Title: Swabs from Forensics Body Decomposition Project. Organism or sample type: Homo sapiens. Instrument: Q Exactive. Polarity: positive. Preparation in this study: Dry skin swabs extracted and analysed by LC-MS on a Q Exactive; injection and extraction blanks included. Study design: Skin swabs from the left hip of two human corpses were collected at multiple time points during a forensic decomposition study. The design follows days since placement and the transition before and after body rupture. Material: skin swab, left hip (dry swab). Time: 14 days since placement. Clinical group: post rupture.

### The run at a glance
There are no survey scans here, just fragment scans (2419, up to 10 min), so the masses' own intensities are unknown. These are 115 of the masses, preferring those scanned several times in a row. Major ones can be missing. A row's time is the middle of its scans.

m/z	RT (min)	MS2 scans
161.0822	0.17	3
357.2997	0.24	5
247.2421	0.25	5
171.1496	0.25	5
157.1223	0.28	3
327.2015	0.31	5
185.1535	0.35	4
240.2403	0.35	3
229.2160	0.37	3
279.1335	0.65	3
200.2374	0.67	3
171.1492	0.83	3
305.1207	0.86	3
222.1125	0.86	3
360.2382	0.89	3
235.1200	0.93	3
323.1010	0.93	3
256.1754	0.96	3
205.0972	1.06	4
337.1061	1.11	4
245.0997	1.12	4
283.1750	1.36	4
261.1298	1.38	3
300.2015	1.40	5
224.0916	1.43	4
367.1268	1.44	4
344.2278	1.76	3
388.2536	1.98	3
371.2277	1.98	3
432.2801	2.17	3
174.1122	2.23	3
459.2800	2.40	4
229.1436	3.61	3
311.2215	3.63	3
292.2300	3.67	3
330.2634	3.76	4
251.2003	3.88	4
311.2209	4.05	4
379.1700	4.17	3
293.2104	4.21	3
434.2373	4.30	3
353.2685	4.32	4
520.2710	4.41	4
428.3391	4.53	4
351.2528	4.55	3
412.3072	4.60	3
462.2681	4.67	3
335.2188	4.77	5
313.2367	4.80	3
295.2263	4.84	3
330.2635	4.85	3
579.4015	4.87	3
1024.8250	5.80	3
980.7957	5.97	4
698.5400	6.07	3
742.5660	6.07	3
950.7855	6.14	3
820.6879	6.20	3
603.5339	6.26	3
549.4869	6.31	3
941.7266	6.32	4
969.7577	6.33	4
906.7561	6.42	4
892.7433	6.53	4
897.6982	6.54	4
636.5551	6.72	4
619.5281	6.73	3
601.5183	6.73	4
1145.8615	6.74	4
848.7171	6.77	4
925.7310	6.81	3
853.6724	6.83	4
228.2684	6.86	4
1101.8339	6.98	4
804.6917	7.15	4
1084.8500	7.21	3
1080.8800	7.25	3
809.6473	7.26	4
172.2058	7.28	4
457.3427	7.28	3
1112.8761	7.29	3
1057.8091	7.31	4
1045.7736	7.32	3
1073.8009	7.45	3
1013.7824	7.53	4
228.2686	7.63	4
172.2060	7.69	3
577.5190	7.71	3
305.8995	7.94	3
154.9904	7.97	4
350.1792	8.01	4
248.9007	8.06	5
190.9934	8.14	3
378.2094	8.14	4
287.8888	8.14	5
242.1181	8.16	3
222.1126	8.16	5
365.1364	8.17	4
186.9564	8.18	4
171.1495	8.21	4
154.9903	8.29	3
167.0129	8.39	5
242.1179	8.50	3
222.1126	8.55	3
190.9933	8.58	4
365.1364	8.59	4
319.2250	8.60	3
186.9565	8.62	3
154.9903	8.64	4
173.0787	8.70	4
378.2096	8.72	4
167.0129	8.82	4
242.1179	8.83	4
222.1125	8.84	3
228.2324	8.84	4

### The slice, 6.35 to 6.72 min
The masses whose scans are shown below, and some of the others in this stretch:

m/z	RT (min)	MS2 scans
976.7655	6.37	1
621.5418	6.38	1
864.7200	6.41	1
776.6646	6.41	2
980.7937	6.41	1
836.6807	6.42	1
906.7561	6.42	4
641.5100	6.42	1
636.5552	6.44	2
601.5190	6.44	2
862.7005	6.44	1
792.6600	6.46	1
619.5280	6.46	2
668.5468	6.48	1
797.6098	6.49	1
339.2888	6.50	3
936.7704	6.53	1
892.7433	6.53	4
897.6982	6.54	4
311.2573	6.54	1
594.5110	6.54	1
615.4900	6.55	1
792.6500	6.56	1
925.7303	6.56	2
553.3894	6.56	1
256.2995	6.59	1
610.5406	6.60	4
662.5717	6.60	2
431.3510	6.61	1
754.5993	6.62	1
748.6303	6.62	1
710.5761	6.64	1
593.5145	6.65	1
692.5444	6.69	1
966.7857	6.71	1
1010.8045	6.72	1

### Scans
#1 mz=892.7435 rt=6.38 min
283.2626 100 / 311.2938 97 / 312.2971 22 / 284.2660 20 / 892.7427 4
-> Likely CCCCCCCCCCCCCCCCCC(=O)OCCOCCOCCOCCOCCOCCOCCOCCOC(=O)CCCCCCCCCCCCCCC or a close isomer (C50H98O11, [M+NH4]+). Likely class: Glycerolipids.
Peaks:
- 283.2626 C18H35O2+
- 311.2938 C20H39O2+
- 892.7427 C50H102NO11+ (precursor)

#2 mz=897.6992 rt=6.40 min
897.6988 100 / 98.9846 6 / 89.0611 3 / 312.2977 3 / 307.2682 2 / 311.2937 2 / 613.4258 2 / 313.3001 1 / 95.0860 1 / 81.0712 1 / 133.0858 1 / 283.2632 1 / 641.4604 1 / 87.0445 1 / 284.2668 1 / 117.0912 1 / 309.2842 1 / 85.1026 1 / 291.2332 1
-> Comes out with scan 1, and together they fit one molecule, C50H98O11, as [M+NH4]+ there and [M+Na]+ here. [M+Na]+ of C50H98O11; a weak lead is CCCCCCCCCCCCCCCCCC(=O)OCCOCCOCCOCCOCCOCCOCCOCCOC(=O)CCCCCCCCCCCCCCC or something close to it.

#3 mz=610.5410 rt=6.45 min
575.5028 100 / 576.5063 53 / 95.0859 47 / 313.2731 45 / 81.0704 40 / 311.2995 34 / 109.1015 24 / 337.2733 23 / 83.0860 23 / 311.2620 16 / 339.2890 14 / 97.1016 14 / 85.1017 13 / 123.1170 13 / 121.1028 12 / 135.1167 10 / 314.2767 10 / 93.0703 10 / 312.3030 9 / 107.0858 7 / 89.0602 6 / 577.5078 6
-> diacylglycerol; DG 16:0_18:2; C37H68O5; [M+NH4]+.
Peaks:
- 81.0704 C6H9+
- 83.0860 C6H11+
- 85.1017 C6H13+
- 93.0703 C7H9+
- 95.0859 C7H11+
- 97.1016 C7H13+
- 107.0858 C8H11+
- 109.1015 C8H13+
- 123.1170 C9H15+
- 135.1167 C10H15+
- 311.2620 C22H33N+•
- 313.2731 C19H37O3+
- 337.2733 C21H37O3+
- 339.2890 C21H39O3+
- 575.5028 C37H67O4+ (H2O + NH3 lost)

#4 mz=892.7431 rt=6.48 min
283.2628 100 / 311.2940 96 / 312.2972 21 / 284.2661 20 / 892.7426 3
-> Likely CCCCCCCCCCCCCCCCCC(=O)OCCOCCOCCOCCOCCOCCOCCOCCOC(=O)CCCCCCCCCCCCCCC or a close isomer (C50H98O11, [M+NH4]+). Likely class: Glycerolipids.
Peaks:
- 283.2628 C18H35O2+
- 311.2940 C20H39O2+
- 892.7426 C50H102NO11+ (precursor)

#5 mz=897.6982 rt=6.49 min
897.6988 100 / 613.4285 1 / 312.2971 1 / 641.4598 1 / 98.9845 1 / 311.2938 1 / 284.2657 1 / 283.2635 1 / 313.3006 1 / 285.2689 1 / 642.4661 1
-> Appears at about the same time as scan 1, and the two masses fit one molecule, C50H98O11, as [M+NH4]+ there and [M+Na]+ here. [M+Na]+ of C50H98O11; a weak lead is CCCCCCCCCCCCCCCCCC(=O)OCCOCCOCCOCCOCCOCCOCCOCCOC(=O)CCCCCCCCCCCCCCC or something close to it.
Peaks:
- 283.2635 C18H35O2+
- 311.2938 C20H39O2+
- 613.4285 C32H62NaO9+
- 641.4598 C34H66NaO9+
- 897.6988 C50H98NaO11+ (precursor)

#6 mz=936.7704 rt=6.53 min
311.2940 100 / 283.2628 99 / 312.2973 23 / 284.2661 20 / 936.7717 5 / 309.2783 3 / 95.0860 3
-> Likely CCCCCCCCCCCCCCCCCC(=O)OCCOCCOCCOCCOCCOCCOCCOCCOCCOC(=O)CCCCCCCCCCCCCCC or a close isomer (C52H102O12, [M+NH4]+). Likely class: Glycerolipids.
Peaks:
- 283.2628 C18H35O2+
- 311.2940 C20H39O2+
- 936.7717 C52H106NO12+ (precursor)

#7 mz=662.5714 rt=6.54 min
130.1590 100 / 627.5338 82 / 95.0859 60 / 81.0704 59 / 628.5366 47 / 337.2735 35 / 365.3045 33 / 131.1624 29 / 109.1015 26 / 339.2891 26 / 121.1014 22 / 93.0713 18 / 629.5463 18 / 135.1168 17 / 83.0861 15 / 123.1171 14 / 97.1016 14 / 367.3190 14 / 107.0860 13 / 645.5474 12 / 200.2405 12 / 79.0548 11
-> The ion is C41H76NO5+. Likely class: Glycerolipids.
Peaks:
- 79.0548 C6H7+
- 81.0704 C6H9+
- 83.0861 C6H11+
- 95.0859 C7H11+
- 97.1016 C7H13+
- 107.0860 C8H11+
- 109.1015 C8H13+
- 123.1171 C9H15+
- 135.1168 C10H15+
- 337.2735 C21H37O3+
- 339.2891 C21H39O3+
- 365.3045 C23H41O3+
- 627.5338 C41H71O4+ (H2O + NH3 lost)
- 645.5474 C41H73O5+ (NH3 lost)

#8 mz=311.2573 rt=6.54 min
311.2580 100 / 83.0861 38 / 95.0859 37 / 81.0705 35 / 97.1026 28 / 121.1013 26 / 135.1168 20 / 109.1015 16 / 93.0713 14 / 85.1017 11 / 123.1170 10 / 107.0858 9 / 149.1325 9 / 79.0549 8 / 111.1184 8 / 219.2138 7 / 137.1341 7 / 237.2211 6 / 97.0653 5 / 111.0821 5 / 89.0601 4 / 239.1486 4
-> The ion is C19H35O3+. Likely class: Glycerolipids. Possibly formed in the source.
Peaks:
- 79.0549 C6H7+
- 81.0705 C6H9+
- 83.0861 C6H11+
- 85.1017 C6H13+
- 95.0859 C7H11+
- 97.0653 C6H9O+
- 107.0858 C8H11+
- 109.1015 C8H13+
- 123.1170 C9H15+
- 135.1168 C10H15+
- 149.1325 C11H17+
- 237.2211 C16H29O+ (C3H6O2 lost)
- 311.2580 C19H35O3+ (precursor)

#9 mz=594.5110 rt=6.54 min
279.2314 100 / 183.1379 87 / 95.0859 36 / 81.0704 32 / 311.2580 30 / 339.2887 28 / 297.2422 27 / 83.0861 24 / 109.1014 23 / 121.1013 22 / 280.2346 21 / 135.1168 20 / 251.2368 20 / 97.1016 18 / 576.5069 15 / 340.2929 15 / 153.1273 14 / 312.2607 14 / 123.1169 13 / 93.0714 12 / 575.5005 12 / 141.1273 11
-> Likely formula C36H64O5 ([M+NH4]+, ion C36H68NO5+).
Peaks:
- 81.0704 C6H9+
- 83.0861 C6H11+
- 95.0859 C7H11+
- 97.1016 C7H13+
- 109.1014 C8H13+
- 123.1169 C9H15+
- 135.1168 C10H15+
- 141.1273 C9H17O+
- 153.1273 C10H17O+
- 183.1379 C11H19O2+
- 251.2368 C17H31O+
- 279.2314 C18H31O2+
- 297.2422 C18H33O3+
- 311.2580 C19H35O3+
- 339.2887 C21H39O3+

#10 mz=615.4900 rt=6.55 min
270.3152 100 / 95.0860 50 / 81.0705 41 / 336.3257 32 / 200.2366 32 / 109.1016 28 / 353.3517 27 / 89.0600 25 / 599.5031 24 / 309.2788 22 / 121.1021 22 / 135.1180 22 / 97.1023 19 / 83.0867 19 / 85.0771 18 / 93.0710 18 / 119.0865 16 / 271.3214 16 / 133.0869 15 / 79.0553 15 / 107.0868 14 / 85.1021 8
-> Fragments with one fitting formula: 119.0865 C9H11+, 109.1016 C8H13+, 95.0860 C7H11+, 89.0600 C4H9O2+, 85.1021 C6H13+, 81.0705 C6H9+.

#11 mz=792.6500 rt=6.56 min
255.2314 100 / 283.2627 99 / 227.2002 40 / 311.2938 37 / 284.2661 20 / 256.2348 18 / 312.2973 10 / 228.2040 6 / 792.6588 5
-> Ion formula probably C44H90NO10+.
Peaks:
- 227.2002 C14H27O2+
- 255.2314 C16H31O2+
- 283.2627 C18H35O2+
- 311.2938 C20H39O2+
- 792.6588 C44H90NO10+ (precursor)
Structure candidates for C44H86O10 [M+NH4]+, most likely first:
- CCCCCCCCCCCCCCCCCC(=O)OCCOCCOCCOCCOCCOCCOCCOC(=O)CCCCCCCCCCC, p=0.44
- something else, p=0.56

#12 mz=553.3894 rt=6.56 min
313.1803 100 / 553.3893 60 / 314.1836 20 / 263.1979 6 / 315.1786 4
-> Likely formula C30H58O5S ([M+Na]+, ion C30H58NaO5S+).
Peaks:
- 263.1979 C15H28NaO2+
- 313.1803 C15H30NaO3S+
- 553.3893 C30H58NaO5S+ (precursor)
Structure candidates for C30H58O5S [M+Na]+, most likely first:
- Didodecyl 3,3'-sulphinylbispropionate, CCCCCCCCCCCCOC(=O)CC[S+]([O-])CCC(=O)OCCCCCCCCCCCC, p=0.37
- something else, p=0.63

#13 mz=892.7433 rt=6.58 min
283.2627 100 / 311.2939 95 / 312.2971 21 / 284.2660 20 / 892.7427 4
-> Likely CCCCCCCCCCCCCCCCCC(=O)OCCOCCOCCOCCOCCOCCOCCOCCOC(=O)CCCCCCCCCCCCCCC or a close isomer (C50H98O11, [M+NH4]+). Likely class: Glycerolipids.
Peaks:
- 283.2627 C18H35O2+
- 311.2939 C20H39O2+
- 892.7427 C50H102NO11+ (precursor)

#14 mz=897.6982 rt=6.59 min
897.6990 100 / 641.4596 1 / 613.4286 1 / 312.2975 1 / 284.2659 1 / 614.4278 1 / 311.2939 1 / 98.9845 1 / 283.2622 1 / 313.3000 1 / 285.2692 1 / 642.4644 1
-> This mass peaks at the same time as that of scan 1, and the two masses fit one molecule, C50H98O11, as [M+NH4]+ there and [M+Na]+ here. [M+Na]+ of C50H98O11; a weak lead is CCCCCCCCCCCCCCCCCC(=O)OCCOCCOCCOCCOCCOCCOCCOCCOC(=O)CCCCCCCCCCCCCCC or something close to it.
Peaks:
- 283.2622 C18H35O2+
- 311.2939 C20H39O2+
- 613.4286 C32H62NaO9+
- 641.4596 C34H66NaO9+
- 897.6990 C50H98NaO11+ (precursor)

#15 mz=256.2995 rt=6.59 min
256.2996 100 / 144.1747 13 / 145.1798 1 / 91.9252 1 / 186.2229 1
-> The ion is C17H38N+. Likely class: Organonitrogen compounds.
Peaks:
- 144.1747 C9H22N+
- 186.2229 C12H28N+ (C5H10 lost)
- 256.2996 C17H38N+ (precursor)

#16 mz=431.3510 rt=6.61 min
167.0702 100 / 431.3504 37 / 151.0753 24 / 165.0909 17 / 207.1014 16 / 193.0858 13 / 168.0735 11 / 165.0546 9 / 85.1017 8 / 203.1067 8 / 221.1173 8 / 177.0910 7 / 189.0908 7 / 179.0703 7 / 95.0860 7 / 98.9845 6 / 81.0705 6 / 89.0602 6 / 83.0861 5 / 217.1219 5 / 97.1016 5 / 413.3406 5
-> The ion is C28H47O3+.
Peaks:
- 81.0705 C6H9+
- 83.0861 C6H11+
- 85.1017 C6H13+
- 95.0860 C7H11+
- 97.1016 C7H13+
- 151.0753 C9H11O2+
- 165.0546 C9H9O3+
- 165.0909 C10H13O2+
- 167.0702 C9H11O3+
- 177.0910 C11H13O2+
- 179.0703 C10H11O3+
- 189.0908 C12H13O2+
- 193.0858 C11H13O3+
- 203.1067 C13H15O2+
- 207.1014 C12H15O3+
- 217.1219 C14H17O2+
- 221.1173 C13H17O3+
- 413.3406 C28H45O2+ (H2O lost)
- 431.3504 C28H47O3+ (precursor)

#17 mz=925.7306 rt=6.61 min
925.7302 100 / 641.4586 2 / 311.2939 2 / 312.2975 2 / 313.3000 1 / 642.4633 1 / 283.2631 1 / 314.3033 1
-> [M+Na]+ of C52H102O11; a weak lead is CCCCCCCCCCCCCCCCCC(=O)OCCOCCOCCOCCOCCOCCOCCOCCOC(=O)CCCCCCCCCCCCCCCCC or something close to it.
Peaks:
- 283.2631 C18H35O2+
- 311.2939 C20H39O2+
- 641.4586 C34H66NaO9+
- 925.7302 C52H102NaO11+ (precursor)

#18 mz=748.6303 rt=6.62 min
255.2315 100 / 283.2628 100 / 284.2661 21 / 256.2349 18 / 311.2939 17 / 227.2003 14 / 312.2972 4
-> Formula candidates: C42H86NO9+, score 0.38.

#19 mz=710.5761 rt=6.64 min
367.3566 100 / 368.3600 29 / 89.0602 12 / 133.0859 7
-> [M+NH4]+ of C38H76O10; a weak lead is CCCCCCCCCCCCCCCCCCCCCC(=O)OCCOCCOCCOCCOCCOCCOCCOCCO or something close to it. Likely class: Fatty Acyls.
Peaks:
- 367.3566 C24H47O2+

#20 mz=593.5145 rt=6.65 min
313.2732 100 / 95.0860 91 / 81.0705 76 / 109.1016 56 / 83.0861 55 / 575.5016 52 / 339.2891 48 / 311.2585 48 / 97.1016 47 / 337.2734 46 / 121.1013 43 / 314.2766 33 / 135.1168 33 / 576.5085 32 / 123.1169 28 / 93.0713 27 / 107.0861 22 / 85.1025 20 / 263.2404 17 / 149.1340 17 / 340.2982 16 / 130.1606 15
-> Comes out with scan 3, and together they fit one molecule, C37H68O5, as [M+NH4]+ there and [M+H]+ here. The ion is then C37H69O5+.
Peaks:
- 81.0705 C6H9+
- 83.0861 C6H11+
- 95.0860 C7H11+
- 97.1016 C7H13+
- 107.0861 C8H11+
- 109.1016 C8H13+
- 123.1169 C9H15+
- 135.1168 C10H15+
- 311.2585 C19H35O3+
- 313.2732 C19H37O3+
- 337.2734 C21H37O3+
- 339.2891 C21H39O3+
- 575.5016 C37H67O4+ (H2O lost)

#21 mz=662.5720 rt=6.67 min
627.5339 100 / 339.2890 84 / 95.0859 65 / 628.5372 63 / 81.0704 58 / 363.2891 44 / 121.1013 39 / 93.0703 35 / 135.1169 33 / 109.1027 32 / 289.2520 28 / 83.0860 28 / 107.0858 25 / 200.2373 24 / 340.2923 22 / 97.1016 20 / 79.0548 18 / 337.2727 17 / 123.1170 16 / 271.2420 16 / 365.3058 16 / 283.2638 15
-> The ion is C41H76NO5+.
Peaks:
- 79.0548 C6H7+
- 81.0704 C6H9+
- 83.0860 C6H11+
- 93.0703 C7H9+
- 95.0859 C7H11+
- 97.1016 C7H13+
- 107.0858 C8H11+
- 123.1170 C9H15+
- 135.1169 C10H15+
- 200.2373 C13H30N+
- 271.2420 C20H31+
- 283.2638 C18H35O2+
- 289.2520 C20H33O+
- 337.2727 C21H37O3+
- 339.2890 C21H39O3+
- 363.2891 C23H39O3+
- 365.3058 C23H41O3+
- 627.5339 C41H71O4+ (H2O + NH3 lost)

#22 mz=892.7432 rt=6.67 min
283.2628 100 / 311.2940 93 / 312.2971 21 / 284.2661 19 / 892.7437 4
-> Likely CCCCCCCCCCCCCCCCCC(=O)OCCOCCOCCOCCOCCOCCOCCOCCOC(=O)CCCCCCCCCCCCCCC or a close isomer (C50H98O11, [M+NH4]+). Likely class: Glycerolipids.
Peaks:
- 283.2628 C18H35O2+
- 311.2940 C20H39O2+
- 892.7437 C50H102NO11+ (precursor)

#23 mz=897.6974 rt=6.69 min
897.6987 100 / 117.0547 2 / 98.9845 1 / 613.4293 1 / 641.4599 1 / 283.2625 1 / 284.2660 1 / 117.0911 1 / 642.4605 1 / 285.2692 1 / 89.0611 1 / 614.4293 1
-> This mass peaks at the same time as that of scan 1, and the two masses fit one molecule, C50H98O11, as [M+NH4]+ there and [M+Na]+ here. The ion is then C50H98NaO11+.
Peaks:
- 117.0547 C5H9O3+
- 117.0911 C6H13O2+
- 283.2625 C18H35O2+
- 613.4293 C32H62NaO9+
- 641.4599 C34H66NaO9+
- 897.6987 C50H98NaO11+ (precursor)
Structure candidates for C50H98O11 [M+Na]+, most likely first:
- CCCCCCCCCCCCCCCCCC(=O)OCCOCCOCCOCCOCCOCCOCCOCCOC(=O)CCCCCCCCCCCCCCC, p=0.53
- something else, p=0.47

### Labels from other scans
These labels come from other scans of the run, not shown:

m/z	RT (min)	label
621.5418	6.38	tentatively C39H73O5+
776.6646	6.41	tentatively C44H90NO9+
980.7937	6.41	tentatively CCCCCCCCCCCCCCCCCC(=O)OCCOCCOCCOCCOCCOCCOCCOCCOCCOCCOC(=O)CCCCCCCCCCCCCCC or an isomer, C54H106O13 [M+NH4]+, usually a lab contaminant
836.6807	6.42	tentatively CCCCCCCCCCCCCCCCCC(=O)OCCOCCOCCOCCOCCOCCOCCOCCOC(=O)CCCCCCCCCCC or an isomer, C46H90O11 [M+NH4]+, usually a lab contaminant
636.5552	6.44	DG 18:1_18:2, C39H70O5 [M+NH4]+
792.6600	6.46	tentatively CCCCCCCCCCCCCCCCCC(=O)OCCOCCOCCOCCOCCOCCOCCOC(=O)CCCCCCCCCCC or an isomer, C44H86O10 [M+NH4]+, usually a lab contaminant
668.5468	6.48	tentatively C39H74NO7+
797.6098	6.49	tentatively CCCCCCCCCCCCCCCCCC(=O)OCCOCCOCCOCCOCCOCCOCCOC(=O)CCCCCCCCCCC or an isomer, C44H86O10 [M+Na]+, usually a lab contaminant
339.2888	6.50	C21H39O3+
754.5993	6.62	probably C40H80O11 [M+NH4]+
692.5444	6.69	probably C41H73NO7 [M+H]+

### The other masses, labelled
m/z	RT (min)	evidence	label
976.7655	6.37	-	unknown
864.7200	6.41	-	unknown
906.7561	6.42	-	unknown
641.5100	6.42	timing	probably [M+Na]+ of the molecule that gives 636.5552 (DG 18:1_18:2)
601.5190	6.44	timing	probably [M+H-H2O]+ of the molecule that gives 636.5552 (DG 18:1_18:2)
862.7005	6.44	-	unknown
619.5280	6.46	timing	probably [M+H]+ of the molecule that gives 636.5552 (DG 18:1_18:2)
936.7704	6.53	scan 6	likely CCCCCCCCCCCCCCCCCC(=O)OCCOCCOCCOCCOCCOCCOCCOCCOCCOC(=O)CCCCCCCCCCCCCCC or an isomer, C52H102O12 [M+NH4]+, usually a lab contaminant
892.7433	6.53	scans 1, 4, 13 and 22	likely CCCCCCCCCCCCCCCCCC(=O)OCCOCCOCCOCCOCCOCCOCCOCCOC(=O)CCCCCCCCCCCCCCC or an isomer, C50H98O11 [M+NH4]+, usually a lab contaminant
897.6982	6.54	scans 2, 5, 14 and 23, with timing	probably [M+Na]+ of the molecule that gives 892.7433 (C50H98O11), usually a lab contaminant
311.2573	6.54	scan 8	C19H35O3+
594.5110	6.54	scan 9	probably C36H64O5 [M+NH4]+
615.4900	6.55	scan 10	unknown
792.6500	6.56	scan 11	tentatively C44H90NO10+
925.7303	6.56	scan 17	tentatively CCCCCCCCCCCCCCCCCC(=O)OCCOCCOCCOCCOCCOCCOCCOCCOC(=O)CCCCCCCCCCCCCCCCC or an isomer, C52H102O11 [M+Na]+, usually a lab contaminant
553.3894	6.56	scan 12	probably C30H58O5S [M+Na]+
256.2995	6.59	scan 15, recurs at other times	C17H38N+ (perhaps background, or a peak's tail)
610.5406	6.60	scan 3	DG 16:0_18:2, C37H68O5 [M+NH4]+
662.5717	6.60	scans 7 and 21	C41H76NO5+
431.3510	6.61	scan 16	C28H47O3+
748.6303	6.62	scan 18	unknown
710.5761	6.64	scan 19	tentatively CCCCCCCCCCCCCCCCCCCCCC(=O)OCCOCCOCCOCCOCCOCCOCCOCCO or an isomer, C38H76O10 [M+NH4]+, usually a lab contaminant
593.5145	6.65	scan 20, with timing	probably [M+H]+ of the molecule that gives 610.5406 (DG 16:0_18:2)
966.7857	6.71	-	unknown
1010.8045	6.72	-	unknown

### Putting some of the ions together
- At 6.44 min, 4 masses probably come from one molecule, DG 18:1_18:2 (C39H70O5): 636.5552 [M+NH4]+, 619.5280 [M+H]+, 641.5100 [M+Na]+ and 601.5190 [M+H-H2O]+.
- At 6.53 min, 2 masses probably come from one molecule, likely CCCCCCCCCCCCCCCCCC(=O)OCCOCCOCCOCCOCCOCCOCCOCCOC(=O)CCCCCCCCCCCCCCC or an isomer (C50H98O11), usually a lab contaminant: 892.7433 [M+NH4]+ and 897.6982 [M+Na]+.
- At 6.60 min, 2 masses probably come from one molecule, DG 16:0_18:2 (C37H68O5): 610.5406 [M+NH4]+ and 593.5145 [M+H]+.